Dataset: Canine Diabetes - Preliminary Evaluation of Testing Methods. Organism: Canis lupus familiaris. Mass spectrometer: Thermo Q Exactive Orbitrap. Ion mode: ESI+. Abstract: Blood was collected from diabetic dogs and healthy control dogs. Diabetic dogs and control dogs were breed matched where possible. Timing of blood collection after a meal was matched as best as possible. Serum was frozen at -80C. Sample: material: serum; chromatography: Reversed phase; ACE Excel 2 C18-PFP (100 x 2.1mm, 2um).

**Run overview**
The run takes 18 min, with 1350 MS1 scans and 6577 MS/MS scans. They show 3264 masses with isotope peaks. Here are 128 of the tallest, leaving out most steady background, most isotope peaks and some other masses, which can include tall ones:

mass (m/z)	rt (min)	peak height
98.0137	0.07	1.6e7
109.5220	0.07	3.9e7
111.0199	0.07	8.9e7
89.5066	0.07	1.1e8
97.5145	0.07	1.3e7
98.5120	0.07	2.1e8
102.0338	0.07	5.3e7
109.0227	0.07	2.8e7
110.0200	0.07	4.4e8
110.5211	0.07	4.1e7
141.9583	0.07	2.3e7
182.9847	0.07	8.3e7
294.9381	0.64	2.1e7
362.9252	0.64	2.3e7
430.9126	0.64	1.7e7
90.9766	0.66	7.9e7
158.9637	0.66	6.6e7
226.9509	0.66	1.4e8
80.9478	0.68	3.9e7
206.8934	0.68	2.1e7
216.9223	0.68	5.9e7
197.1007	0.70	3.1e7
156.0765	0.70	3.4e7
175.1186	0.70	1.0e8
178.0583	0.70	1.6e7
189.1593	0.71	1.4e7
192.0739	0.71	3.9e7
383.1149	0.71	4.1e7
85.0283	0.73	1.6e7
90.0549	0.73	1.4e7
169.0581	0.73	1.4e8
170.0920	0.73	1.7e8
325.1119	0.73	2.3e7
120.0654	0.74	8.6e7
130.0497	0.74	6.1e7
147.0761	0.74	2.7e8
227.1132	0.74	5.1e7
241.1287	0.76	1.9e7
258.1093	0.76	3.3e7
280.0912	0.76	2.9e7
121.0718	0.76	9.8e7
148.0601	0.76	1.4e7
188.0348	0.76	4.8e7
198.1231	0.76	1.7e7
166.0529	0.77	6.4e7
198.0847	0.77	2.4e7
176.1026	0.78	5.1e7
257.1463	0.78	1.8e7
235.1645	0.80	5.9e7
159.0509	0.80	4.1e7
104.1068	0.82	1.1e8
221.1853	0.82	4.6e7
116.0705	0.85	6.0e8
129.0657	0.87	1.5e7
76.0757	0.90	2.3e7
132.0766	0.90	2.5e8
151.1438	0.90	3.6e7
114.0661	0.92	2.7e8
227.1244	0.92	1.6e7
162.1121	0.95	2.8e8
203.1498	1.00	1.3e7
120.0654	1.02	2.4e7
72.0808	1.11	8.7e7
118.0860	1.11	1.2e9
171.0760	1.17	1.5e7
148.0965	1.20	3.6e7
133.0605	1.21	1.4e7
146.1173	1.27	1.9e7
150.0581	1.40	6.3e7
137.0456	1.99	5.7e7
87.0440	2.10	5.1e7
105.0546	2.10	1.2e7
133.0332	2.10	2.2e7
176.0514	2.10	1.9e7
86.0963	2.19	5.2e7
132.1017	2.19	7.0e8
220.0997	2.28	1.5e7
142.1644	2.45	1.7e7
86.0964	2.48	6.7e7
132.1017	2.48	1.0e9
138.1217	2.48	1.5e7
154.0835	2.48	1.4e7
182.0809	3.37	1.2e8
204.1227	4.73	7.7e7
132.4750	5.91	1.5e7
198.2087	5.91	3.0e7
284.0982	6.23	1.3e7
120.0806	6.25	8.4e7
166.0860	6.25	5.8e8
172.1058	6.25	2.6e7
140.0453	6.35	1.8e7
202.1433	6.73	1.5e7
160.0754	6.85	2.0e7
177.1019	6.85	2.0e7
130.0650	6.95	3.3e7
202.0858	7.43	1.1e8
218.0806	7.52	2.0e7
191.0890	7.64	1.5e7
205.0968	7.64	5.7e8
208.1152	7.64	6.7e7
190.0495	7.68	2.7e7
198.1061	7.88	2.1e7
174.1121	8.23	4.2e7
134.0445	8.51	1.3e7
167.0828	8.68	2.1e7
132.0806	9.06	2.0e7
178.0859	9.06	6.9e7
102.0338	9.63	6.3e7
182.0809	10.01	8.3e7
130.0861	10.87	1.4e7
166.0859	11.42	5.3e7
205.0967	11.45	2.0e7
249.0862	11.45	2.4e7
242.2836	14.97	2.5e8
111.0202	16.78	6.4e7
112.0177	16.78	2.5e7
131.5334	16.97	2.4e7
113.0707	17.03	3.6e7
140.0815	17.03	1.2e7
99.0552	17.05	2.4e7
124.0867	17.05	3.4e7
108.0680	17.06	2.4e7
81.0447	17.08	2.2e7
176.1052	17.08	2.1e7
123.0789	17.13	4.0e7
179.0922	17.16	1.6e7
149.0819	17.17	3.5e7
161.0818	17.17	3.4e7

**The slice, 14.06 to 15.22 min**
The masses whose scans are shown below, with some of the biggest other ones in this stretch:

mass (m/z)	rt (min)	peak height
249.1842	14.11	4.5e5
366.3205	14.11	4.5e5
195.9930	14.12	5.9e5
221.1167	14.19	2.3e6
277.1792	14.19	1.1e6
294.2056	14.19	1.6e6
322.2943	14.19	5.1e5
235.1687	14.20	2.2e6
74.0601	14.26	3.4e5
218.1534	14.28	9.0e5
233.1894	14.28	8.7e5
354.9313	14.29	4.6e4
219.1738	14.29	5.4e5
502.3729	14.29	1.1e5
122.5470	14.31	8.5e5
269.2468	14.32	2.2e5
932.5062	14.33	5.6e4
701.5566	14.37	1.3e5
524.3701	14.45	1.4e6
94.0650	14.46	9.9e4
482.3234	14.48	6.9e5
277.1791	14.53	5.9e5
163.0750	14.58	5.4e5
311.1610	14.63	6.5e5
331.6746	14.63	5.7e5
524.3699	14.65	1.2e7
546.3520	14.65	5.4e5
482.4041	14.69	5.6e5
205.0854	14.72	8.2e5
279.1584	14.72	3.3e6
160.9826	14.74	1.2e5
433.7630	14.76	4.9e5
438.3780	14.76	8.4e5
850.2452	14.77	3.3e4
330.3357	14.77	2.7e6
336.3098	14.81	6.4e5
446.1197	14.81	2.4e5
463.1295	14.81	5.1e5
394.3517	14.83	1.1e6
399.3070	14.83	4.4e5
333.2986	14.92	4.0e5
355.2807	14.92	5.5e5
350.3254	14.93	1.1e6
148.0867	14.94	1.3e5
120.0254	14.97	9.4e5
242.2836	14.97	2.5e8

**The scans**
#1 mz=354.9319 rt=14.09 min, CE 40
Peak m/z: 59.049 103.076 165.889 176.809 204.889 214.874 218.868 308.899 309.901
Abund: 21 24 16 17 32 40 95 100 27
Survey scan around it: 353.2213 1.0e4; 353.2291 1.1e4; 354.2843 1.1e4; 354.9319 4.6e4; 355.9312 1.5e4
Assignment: Reads as inorganic or metal-containing ion.

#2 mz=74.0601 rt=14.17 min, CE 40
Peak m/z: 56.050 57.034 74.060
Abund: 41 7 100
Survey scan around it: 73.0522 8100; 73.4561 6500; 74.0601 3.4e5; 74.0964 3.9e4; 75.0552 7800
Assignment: Likely formula C3H7NO ([M+H]+, ion C3H8NO+). A better scan would help confirm this.
Chance of each structure for C3H7NO [M+H]+:
0.46 Aminoacetone, CC(=O)CN
0.54 not listed
Peaks:
74.060 precursor
57.034 C3H5O+ (NH3 lost)
56.050 C3H6N+ (H2O lost)

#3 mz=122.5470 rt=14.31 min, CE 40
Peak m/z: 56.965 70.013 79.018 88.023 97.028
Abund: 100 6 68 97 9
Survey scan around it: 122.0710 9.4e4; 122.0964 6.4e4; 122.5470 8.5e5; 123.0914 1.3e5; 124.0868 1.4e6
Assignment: No annotation.

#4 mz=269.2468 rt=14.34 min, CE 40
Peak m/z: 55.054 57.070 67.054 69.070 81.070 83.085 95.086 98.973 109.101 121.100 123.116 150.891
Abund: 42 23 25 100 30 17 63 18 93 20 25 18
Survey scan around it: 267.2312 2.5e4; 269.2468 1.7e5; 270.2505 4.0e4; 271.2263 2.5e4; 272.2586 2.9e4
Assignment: The ion is C17H33O2+.
Peaks:
123.116 C9H15+
121.100 C9H13+
109.101 C8H13+
95.086 C7H11+
83.085 C6H11+
81.070 C6H9+
69.070 C5H9+
67.054 C5H7+
57.070 C4H9+
55.054 C4H7+

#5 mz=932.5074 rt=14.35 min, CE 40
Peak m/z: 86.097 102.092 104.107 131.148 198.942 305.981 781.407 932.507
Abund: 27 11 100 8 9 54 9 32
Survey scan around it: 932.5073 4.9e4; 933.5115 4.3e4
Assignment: Not annotated.

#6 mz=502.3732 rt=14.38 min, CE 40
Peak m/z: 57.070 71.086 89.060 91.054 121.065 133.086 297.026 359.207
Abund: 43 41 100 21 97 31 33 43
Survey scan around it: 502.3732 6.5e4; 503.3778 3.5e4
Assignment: Likely formula C27H48O7 ([M+NH4]+, ion C27H52NO7+).
Chance of each structure for C27H48O7 [M+NH4]+:
0.14 CCCCCCC(C)(C)c1ccc(OCCOCCOCCOCCOCCOCCO)cc1
0.13 CCCCCCCCCc1ccc(OCCOCCOCCOCCOCCOCCO)cc1
0.73 not listed
Peaks:
359.207 C18H31O7+
121.065 C8H9O+
91.054 C7H7+
71.086 C5H11+
57.070 C4H9+

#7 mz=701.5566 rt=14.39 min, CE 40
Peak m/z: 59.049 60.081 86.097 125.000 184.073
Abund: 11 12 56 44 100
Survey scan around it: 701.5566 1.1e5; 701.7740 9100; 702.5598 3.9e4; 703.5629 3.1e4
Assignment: Fragments are those of a sphingomyelin. Mass fits SM 34:2;O2, C39H77N2O6P, as [M+H]+.
Peaks:
184.073 C5H15NO4P+
125.000 C2H6O4P+
86.097 C5H12N+
60.081 C3H10N+
59.049 C3H7O+

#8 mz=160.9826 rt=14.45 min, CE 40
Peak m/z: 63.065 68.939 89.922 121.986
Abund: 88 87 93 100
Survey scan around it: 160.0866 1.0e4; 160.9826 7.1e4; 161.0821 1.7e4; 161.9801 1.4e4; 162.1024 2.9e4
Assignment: Reads as inorganic or metal-containing ion.

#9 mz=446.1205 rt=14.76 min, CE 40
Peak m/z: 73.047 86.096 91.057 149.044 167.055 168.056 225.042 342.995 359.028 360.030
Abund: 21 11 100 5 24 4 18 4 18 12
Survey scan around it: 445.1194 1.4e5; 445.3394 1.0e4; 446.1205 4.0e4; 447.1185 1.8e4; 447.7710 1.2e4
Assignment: Reads as siloxane background ion.

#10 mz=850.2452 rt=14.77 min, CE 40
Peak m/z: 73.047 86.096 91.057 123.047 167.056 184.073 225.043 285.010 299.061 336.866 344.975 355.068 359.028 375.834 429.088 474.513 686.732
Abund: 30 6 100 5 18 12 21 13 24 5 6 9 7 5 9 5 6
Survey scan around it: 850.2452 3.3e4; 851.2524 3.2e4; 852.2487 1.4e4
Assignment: Reads as siloxane background ion.

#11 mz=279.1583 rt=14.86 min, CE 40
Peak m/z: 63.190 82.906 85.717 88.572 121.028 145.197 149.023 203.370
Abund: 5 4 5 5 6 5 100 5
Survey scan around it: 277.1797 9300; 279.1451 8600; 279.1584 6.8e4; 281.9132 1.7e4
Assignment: [M+H]+ of C16H22O4; a weak lead is Dibutyl phthalate, CCCCOC(=O)c1ccccc1C(=O)OCCCC or something close to it. Likely class: Benzene and substituted derivatives.
Chance of each structure for C16H22O4 [M+H]+:
0.41 Dibutyl phthalate, CCCCOC(=O)c1ccccc1C(=O)OCCCC
0.09 Diisobutyl phthalate, CC(C)COC(=O)c1ccccc1C(=O)OCC(C)C
0.06 Octyl hydrogen phthalate, CCCCCCCCOC(=O)c1ccccc1C(=O)O
0.03 1-O-ethyl 2-O-(2-ethylbutyl) benzene-1,2-dicarboxylate, CCOC(=O)c1ccccc1C(=O)OCC(CC)CC (in silico)
0.41 not listed
Peaks:
149.023 C8H5O3+
121.028 C7H5O2+

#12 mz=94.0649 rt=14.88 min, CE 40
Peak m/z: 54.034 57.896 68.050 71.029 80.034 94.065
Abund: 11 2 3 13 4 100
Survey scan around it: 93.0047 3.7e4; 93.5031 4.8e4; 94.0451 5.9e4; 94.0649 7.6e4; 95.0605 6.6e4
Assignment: No annotation. The spectrum may be mixed.

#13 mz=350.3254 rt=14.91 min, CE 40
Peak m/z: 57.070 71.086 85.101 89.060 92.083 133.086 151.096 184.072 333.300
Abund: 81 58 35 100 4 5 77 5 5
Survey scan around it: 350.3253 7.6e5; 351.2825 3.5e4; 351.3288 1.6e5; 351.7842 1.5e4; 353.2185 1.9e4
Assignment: [M+NH4]+ of C19H40O4; a weak lead is 2-[2-(2-tridecoxyethoxy)ethoxy]ethanol, CCCCCCCCCCCCCOCCOCCOCCO or something close to it. Likely class: Organooxygen compounds.
Peaks:
333.300 C19H41O4+ (NH3 lost)
151.096 C6H15O4+
85.101 C6H13+
71.086 C5H11+
57.070 C4H9+

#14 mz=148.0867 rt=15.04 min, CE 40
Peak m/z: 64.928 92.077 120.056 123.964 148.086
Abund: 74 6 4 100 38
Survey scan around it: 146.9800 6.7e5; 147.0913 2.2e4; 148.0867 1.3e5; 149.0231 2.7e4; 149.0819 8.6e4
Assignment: Reads as inorganic or metal-containing ion.

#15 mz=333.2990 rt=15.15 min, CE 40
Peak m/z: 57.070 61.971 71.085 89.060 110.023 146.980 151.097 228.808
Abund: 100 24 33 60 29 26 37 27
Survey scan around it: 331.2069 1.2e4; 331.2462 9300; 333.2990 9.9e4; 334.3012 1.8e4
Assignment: This mass peaks at the same time as that of scan 13, and the two masses fit one molecule, C19H40O4, as [M+NH4]+ there and [M+H]+ here. [M+H]+ of C19H40O4; a weak lead is 2-[2-(2-tridecoxyethoxy)ethoxy]ethanol, CCCCCCCCCCCCCOCCOCCOCCO or something close to it.
Peaks:
151.097 C6H15O4+
71.085 C5H11+
57.070 C4H9+

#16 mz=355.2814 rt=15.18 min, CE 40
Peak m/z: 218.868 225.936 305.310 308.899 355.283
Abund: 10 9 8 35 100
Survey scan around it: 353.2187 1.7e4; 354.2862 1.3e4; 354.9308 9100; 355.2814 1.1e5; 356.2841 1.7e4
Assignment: This mass peaks at the same time as that of scan 13, and together they fit one molecule, C19H40O4, as [M+NH4]+ there and [M+Na]+ here. The ion is then C19H40NaO4+.

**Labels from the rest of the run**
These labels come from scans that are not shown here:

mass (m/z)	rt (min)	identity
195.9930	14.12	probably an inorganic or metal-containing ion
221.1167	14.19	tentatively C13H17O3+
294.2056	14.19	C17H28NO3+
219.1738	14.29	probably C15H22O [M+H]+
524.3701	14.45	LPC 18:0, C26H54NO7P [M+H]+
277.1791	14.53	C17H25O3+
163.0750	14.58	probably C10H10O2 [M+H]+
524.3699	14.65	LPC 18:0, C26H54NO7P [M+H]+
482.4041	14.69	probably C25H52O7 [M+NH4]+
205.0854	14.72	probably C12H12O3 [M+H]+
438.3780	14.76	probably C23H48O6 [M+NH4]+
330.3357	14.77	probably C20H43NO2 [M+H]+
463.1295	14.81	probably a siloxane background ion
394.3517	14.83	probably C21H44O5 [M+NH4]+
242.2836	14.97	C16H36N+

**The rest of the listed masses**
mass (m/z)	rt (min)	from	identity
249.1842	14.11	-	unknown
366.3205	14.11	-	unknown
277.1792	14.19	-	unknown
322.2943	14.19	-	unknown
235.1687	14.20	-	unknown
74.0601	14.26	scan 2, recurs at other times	probably C3H7NO [M+H]+ (perhaps background, or a peak's tail)
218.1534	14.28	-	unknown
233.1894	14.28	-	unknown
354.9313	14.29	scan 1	probably an inorganic or metal-containing ion
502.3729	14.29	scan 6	probably C27H48O7 [M+NH4]+
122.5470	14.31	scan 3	unknown
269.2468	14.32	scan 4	C17H33O2+
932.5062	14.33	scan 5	unknown
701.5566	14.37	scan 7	SM 34:2;O2, C39H77N2O6P [M+H]+
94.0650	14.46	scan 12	unknown
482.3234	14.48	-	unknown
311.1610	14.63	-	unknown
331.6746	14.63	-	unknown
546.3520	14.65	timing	probably [M+Na]+ of the molecule that gives 524.3699 (LPC 18:0)
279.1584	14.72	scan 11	tentatively Dibutyl phthalate or an isomer, C16H22O4 [M+H]+, usually a lab contaminant
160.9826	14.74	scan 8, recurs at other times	probably an inorganic or metal-containing ion (perhaps background, or a peak's tail)
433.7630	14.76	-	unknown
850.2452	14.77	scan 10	probably a siloxane background ion
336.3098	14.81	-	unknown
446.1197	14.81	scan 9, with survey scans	probably an isotope peak of 445.1192
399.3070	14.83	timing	probably [M+Na]+ of the molecule that gives 394.3517 (C21H44O5)
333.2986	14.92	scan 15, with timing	probably [M+H]+ of the molecule that gives 350.3254 (tentatively 2-[2-(2-tridecoxyethoxy)ethoxy]ethanol or an isomer), usually a lab contaminant
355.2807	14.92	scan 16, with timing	probably [M+Na]+ of the molecule that gives 350.3254 (tentatively 2-[2-(2-tridecoxyethoxy)ethoxy]ethanol or an isomer), usually a lab contaminant
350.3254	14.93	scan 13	tentatively 2-[2-(2-tridecoxyethoxy)ethoxy]ethanol or an isomer, C19H40O4 [M+NH4]+, usually a lab contaminant
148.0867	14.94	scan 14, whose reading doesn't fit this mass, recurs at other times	unknown (perhaps background, or a peak's tail)
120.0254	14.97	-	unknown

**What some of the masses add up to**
- At 14.65 min, 2 masses probably come from one molecule, LPC 18:0 (C26H54NO7P): 524.3699 [M+H]+ and 546.3520 [M+Na]+.
- At 14.83 min, 2 masses probably come from one molecule, C21H44O5: 394.3517 [M+NH4]+ and 399.3070 [M+Na]+.
- At 14.93 min, 3 masses probably come from one molecule, tentatively 2-[2-(2-tridecoxyethoxy)ethoxy]ethanol or an isomer (C19H40O4), usually a lab contaminant: 350.3254 [M+NH4]+, 333.2986 [M+H]+ and 355.2807 [M+Na]+.